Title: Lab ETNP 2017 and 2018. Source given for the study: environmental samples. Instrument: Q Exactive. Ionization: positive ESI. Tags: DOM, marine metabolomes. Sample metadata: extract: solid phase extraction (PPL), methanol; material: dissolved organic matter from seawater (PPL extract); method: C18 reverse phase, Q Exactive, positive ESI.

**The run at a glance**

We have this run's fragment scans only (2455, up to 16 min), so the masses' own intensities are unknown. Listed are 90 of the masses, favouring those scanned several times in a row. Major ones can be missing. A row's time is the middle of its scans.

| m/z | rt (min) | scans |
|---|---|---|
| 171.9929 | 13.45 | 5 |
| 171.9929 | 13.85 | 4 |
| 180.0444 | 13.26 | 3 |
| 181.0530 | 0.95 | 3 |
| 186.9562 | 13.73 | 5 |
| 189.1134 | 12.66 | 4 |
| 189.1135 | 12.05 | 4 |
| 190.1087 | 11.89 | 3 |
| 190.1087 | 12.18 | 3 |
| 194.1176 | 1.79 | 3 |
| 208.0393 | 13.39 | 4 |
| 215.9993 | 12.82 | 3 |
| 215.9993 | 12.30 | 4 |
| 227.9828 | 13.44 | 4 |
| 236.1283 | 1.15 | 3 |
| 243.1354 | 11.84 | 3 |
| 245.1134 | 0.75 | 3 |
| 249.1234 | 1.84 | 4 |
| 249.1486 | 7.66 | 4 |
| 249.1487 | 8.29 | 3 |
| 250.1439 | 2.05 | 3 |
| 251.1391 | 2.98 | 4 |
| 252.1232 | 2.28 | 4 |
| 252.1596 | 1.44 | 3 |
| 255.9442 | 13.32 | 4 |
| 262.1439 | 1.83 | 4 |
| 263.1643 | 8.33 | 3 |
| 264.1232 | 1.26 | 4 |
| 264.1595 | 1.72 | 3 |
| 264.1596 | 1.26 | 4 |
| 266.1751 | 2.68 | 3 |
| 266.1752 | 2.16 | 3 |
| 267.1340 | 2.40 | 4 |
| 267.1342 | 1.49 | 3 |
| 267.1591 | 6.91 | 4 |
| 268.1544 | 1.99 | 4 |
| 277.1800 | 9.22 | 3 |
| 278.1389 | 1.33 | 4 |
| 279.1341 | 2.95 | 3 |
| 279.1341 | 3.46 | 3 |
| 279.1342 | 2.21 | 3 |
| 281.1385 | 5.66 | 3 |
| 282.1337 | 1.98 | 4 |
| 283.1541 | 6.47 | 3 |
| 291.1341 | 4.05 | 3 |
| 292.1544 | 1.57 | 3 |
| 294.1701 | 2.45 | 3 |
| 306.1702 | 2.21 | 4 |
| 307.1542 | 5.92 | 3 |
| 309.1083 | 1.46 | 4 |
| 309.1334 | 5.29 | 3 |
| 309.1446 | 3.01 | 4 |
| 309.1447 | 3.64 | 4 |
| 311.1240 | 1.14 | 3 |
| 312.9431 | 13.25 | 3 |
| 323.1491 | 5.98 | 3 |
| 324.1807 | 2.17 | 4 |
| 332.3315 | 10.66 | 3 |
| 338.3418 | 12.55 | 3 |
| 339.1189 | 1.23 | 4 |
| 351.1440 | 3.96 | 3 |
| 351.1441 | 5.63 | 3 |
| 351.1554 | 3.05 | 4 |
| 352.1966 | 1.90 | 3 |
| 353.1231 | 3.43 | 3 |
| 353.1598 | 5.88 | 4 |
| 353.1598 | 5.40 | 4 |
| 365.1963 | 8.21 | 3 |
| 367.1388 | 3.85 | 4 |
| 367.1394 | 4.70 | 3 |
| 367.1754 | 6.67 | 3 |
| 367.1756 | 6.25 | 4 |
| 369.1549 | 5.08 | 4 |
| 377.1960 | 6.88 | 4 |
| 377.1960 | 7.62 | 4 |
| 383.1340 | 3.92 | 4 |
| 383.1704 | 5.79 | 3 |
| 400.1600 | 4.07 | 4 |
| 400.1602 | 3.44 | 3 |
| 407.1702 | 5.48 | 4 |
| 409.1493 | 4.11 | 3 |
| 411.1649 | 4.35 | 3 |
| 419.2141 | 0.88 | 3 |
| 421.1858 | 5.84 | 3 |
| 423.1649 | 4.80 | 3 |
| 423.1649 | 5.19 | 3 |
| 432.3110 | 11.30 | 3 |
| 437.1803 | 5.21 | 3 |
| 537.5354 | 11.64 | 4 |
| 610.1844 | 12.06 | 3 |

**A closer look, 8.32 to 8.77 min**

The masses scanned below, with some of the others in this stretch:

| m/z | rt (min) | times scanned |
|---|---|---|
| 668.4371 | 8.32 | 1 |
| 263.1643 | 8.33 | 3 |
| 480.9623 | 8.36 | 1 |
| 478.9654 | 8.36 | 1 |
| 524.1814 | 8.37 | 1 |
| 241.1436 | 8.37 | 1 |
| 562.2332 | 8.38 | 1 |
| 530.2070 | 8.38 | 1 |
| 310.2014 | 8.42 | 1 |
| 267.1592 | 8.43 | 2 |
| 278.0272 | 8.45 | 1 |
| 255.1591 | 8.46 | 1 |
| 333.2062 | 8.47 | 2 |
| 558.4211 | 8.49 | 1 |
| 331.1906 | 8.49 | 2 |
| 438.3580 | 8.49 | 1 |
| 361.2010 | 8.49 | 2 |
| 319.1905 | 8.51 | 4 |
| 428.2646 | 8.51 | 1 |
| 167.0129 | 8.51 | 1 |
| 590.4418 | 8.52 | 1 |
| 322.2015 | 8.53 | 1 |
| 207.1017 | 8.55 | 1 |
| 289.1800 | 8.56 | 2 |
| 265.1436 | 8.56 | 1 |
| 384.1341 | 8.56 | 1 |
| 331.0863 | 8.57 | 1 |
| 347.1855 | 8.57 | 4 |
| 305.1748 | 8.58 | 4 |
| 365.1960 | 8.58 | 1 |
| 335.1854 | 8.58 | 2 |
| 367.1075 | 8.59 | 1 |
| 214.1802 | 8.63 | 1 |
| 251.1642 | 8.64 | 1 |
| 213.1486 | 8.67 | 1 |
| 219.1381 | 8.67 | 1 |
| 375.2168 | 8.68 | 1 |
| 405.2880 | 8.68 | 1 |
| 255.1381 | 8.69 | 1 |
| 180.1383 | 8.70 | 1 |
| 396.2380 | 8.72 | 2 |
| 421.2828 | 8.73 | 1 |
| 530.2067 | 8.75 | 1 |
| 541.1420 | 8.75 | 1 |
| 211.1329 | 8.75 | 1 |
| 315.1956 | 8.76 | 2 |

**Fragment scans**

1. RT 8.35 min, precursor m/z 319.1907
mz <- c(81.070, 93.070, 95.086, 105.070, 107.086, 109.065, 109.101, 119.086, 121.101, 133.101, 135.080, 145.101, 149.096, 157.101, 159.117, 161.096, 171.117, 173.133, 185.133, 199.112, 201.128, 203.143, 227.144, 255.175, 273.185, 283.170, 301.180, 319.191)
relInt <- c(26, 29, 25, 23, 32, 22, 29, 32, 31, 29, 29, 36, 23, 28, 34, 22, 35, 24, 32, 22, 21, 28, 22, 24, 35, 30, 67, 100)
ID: Composition C19H27O4+; not identified further.

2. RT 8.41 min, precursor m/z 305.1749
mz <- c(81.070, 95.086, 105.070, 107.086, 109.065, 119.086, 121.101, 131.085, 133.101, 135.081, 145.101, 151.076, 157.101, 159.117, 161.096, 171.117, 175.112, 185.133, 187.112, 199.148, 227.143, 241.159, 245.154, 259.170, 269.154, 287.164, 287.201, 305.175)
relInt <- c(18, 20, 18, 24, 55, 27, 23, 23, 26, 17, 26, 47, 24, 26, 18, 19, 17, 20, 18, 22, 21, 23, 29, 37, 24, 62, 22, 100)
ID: Fragments: 287.164 C18H23O3+, 151.076 C9H11O2+, 109.065 C7H9O+. Composition C18H25O4+; not identified further.

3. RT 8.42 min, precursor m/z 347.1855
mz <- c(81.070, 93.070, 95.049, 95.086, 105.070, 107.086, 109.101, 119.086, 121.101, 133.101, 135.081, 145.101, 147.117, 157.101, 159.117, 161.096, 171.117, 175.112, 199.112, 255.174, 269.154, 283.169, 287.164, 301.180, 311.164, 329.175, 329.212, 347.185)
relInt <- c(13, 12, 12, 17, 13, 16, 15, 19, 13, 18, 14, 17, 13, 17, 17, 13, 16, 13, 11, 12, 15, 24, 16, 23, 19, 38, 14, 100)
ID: Composition C20H27O5+; not identified further.

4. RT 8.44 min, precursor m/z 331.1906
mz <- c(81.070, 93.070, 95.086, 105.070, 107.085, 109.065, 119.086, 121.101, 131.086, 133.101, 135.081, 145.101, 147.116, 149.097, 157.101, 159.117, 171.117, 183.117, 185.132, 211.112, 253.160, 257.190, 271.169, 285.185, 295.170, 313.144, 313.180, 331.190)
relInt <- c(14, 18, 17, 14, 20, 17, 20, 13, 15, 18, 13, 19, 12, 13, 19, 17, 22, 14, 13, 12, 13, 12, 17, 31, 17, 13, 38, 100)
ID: Composition C20H27O4+; not identified further.

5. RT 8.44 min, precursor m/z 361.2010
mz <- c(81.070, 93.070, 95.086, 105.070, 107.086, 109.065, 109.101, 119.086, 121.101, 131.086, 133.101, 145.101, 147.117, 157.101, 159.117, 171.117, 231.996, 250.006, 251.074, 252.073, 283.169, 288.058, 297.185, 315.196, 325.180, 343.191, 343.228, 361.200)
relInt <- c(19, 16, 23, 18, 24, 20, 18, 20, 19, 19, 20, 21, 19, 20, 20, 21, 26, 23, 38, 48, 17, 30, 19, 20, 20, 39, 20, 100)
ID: Neutral losses: H2O to 343.191, 2 H2O to 325.180, CH2O2 to 315.196, CH2O2 + H2O to 297.185. Composition C21H29O5+; not identified further.

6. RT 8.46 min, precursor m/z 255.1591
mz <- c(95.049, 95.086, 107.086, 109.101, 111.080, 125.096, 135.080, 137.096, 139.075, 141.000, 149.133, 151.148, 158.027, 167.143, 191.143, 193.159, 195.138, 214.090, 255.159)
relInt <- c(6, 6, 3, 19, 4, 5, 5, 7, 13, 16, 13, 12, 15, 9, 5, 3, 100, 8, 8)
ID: Peaks explained: 195.138 C12H19O2+, 109.101 C8H13+. Composition C14H23O4+; not identified further.

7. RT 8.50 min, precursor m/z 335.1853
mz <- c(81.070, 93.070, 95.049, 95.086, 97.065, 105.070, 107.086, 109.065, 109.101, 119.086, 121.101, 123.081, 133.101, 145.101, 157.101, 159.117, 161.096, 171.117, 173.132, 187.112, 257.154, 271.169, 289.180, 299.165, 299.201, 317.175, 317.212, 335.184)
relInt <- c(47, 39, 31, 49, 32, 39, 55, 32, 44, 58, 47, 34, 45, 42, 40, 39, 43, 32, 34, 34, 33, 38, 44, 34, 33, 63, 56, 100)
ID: Peaks explained: 317.175 C19H25O4+, 289.180 C18H25O3+, 119.086 C9H11+, 107.086 C8H11+, 95.086 C7H11+, 81.070 C6H9+. Composition C19H27O5+; not identified further.

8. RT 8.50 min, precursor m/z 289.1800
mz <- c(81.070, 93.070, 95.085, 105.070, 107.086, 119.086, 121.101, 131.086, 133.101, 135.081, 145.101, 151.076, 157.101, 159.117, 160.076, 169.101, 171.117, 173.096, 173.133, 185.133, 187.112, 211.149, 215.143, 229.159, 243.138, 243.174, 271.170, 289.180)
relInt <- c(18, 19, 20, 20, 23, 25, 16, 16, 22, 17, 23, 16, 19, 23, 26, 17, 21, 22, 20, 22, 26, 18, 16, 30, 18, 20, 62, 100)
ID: Fragment formulas: 271.170 C18H23O2+, 229.159 C16H21O+. Composition C18H25O3+; not identified further.

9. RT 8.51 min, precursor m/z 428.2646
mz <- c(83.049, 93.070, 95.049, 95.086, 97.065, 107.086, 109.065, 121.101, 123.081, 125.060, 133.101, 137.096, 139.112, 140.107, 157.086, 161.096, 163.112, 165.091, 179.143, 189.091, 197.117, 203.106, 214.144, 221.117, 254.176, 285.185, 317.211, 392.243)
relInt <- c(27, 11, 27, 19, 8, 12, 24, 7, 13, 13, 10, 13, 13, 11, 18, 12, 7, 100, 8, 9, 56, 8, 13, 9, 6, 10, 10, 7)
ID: Composition C22H38NO7+; not identified further.

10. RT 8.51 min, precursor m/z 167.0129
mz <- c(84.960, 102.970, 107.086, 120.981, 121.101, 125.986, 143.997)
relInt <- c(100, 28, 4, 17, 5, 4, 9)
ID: Reads as inorganic or metal-containing ion.

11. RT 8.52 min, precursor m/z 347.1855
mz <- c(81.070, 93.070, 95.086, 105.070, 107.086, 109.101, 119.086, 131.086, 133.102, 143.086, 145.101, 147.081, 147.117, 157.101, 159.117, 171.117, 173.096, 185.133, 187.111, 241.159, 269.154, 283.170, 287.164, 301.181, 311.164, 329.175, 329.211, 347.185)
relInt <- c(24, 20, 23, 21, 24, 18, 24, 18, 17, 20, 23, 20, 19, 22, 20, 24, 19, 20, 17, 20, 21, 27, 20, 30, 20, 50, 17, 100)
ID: Fragments: 329.175 C20H25O4+, 301.181 C19H25O3+, 283.170 C19H23O2+. Composition C20H27O5+; not identified further.

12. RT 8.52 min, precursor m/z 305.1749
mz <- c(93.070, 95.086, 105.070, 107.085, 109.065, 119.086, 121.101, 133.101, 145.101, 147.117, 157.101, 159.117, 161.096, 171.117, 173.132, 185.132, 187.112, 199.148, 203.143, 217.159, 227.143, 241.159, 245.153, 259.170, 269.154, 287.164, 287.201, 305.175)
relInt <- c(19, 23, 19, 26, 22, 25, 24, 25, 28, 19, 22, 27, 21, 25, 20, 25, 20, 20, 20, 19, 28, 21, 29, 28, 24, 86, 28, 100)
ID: Peaks explained: 287.164 C18H23O3+, 259.170 C17H23O2+, 245.153 C16H21O2+, 227.143 C16H19O+, 171.117 C13H15+, 107.085 C8H11+. Composition C18H25O4+; not identified further.

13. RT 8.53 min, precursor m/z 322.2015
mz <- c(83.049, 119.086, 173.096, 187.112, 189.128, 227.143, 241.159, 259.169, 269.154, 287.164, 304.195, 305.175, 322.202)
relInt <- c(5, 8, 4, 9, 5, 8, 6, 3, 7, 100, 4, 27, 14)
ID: Ion C18H28NO4+, likely [M+NH4]+ of C18H24O4; structure open.
Possible structures for C18H24O4 [M+NH4]+ (probability): CC1=CC(=O)C(C)(CCC(=O)O)C2C3CC4CC12CC4(C)O3 14%; CC(C=CC1(O)C(C)=C(C2CC2)C(=O)CC1(C)C)=CC(=O)O 13%; C=CCC1=C(C)C(O)(C=CC(C)=CC(=O)O)C(C)(C)CC1=O 6%; CC12CCC34CC3(CC(=O)O)C(=O)CCC4C1(C)CCC2=O 6%; not listed 61%

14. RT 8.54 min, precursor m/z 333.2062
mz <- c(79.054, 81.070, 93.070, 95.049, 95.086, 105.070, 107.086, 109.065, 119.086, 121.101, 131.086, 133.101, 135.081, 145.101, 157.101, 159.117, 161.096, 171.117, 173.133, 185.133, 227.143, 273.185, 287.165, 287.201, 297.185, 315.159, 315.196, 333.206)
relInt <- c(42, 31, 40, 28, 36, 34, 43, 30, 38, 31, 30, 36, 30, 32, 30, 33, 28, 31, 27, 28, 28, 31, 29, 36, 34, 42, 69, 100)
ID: Composition C20H29O4+; not identified further.

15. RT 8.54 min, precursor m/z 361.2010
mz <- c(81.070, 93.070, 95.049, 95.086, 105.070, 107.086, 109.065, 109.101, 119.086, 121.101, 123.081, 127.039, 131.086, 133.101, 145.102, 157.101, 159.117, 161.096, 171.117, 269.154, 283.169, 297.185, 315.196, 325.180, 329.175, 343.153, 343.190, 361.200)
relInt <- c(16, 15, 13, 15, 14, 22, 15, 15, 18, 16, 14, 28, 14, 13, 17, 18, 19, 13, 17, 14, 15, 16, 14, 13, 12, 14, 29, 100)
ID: Composition C21H29O5+; not identified further.

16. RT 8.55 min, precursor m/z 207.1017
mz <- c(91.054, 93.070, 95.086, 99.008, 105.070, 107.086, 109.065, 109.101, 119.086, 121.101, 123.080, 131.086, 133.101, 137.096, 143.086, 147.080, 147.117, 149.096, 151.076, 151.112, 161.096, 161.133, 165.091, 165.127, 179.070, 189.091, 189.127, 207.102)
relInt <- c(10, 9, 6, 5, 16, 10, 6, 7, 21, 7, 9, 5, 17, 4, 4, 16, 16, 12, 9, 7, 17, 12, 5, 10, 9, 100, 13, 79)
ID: Ion C12H15O3+, likely [M+H]+ of C12H14O3; structure open.

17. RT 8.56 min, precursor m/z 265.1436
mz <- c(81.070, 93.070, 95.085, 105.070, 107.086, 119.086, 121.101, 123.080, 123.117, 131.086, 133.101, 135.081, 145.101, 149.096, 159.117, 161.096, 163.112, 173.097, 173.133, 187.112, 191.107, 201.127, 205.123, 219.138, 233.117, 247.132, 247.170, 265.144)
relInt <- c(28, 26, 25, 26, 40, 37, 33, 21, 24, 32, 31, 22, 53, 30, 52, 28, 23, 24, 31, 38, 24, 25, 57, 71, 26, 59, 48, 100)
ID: Composition C15H21O4+; not identified further.

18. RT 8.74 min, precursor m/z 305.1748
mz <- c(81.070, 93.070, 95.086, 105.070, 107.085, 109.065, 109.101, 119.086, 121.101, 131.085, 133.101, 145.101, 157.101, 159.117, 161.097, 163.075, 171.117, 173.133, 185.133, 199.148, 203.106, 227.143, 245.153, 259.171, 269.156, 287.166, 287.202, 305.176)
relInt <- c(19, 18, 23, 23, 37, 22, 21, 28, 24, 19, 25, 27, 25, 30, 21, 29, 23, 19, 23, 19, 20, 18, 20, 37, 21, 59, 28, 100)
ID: Neutral losses: C2H4O2 to 245.153, C5H8O4 to 173.133. Fragment formulas: 163.075 C10H11O2+, 157.101 C12H13+, 119.086 C9H11+, 107.085 C8H11+. Composition C18H25O4+; not identified further.

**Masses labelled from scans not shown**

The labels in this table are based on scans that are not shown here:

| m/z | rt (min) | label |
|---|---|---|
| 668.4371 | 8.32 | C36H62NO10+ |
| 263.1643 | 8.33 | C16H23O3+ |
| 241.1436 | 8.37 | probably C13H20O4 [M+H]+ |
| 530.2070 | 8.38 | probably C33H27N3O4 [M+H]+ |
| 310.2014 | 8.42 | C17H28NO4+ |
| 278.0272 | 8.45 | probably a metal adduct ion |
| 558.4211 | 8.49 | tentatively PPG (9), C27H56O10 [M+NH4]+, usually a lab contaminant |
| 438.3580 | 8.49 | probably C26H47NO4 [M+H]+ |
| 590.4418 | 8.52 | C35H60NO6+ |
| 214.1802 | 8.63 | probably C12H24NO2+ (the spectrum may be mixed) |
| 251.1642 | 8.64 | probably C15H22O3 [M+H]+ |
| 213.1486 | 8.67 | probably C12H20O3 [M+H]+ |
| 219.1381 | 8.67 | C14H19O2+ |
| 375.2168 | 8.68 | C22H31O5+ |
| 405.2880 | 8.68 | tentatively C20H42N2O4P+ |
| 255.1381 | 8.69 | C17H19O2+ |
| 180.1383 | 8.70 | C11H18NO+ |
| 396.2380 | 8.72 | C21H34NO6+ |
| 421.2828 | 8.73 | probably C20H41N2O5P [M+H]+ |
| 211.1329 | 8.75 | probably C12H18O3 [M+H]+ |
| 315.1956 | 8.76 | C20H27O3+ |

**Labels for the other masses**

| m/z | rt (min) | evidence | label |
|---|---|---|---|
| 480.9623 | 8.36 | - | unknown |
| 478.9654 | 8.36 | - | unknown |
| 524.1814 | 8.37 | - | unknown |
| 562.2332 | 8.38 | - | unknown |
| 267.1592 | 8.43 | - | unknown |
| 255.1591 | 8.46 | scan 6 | C14H23O4+ |
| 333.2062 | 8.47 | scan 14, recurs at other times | C20H29O4+ (perhaps background, or a peak's tail) |
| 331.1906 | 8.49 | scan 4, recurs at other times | C20H27O4+ (perhaps background, or a peak's tail) |
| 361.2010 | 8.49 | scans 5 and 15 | C21H29O5+ |
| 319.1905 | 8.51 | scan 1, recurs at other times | C19H27O4+ (perhaps background, or a peak's tail) |
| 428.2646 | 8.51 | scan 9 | C22H38NO7+ |
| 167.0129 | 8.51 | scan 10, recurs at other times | probably an inorganic or metal-containing ion (perhaps background, or a peak's tail) |
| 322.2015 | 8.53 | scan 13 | probably C18H24O4 [M+NH4]+ |
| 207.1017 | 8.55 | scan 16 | probably C12H14O3 [M+H]+ |
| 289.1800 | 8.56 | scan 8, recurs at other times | C18H25O3+ (perhaps background, or a peak's tail) |
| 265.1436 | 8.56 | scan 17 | C15H21O4+ |
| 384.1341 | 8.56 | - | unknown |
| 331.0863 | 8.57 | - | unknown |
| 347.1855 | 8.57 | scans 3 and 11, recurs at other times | C20H27O5+ (perhaps background, or a peak's tail) |
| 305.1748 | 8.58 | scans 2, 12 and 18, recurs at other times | C18H25O4+ (perhaps background, or a peak's tail) |
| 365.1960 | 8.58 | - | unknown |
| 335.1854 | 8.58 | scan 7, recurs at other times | C19H27O5+ (perhaps background, or a peak's tail) |
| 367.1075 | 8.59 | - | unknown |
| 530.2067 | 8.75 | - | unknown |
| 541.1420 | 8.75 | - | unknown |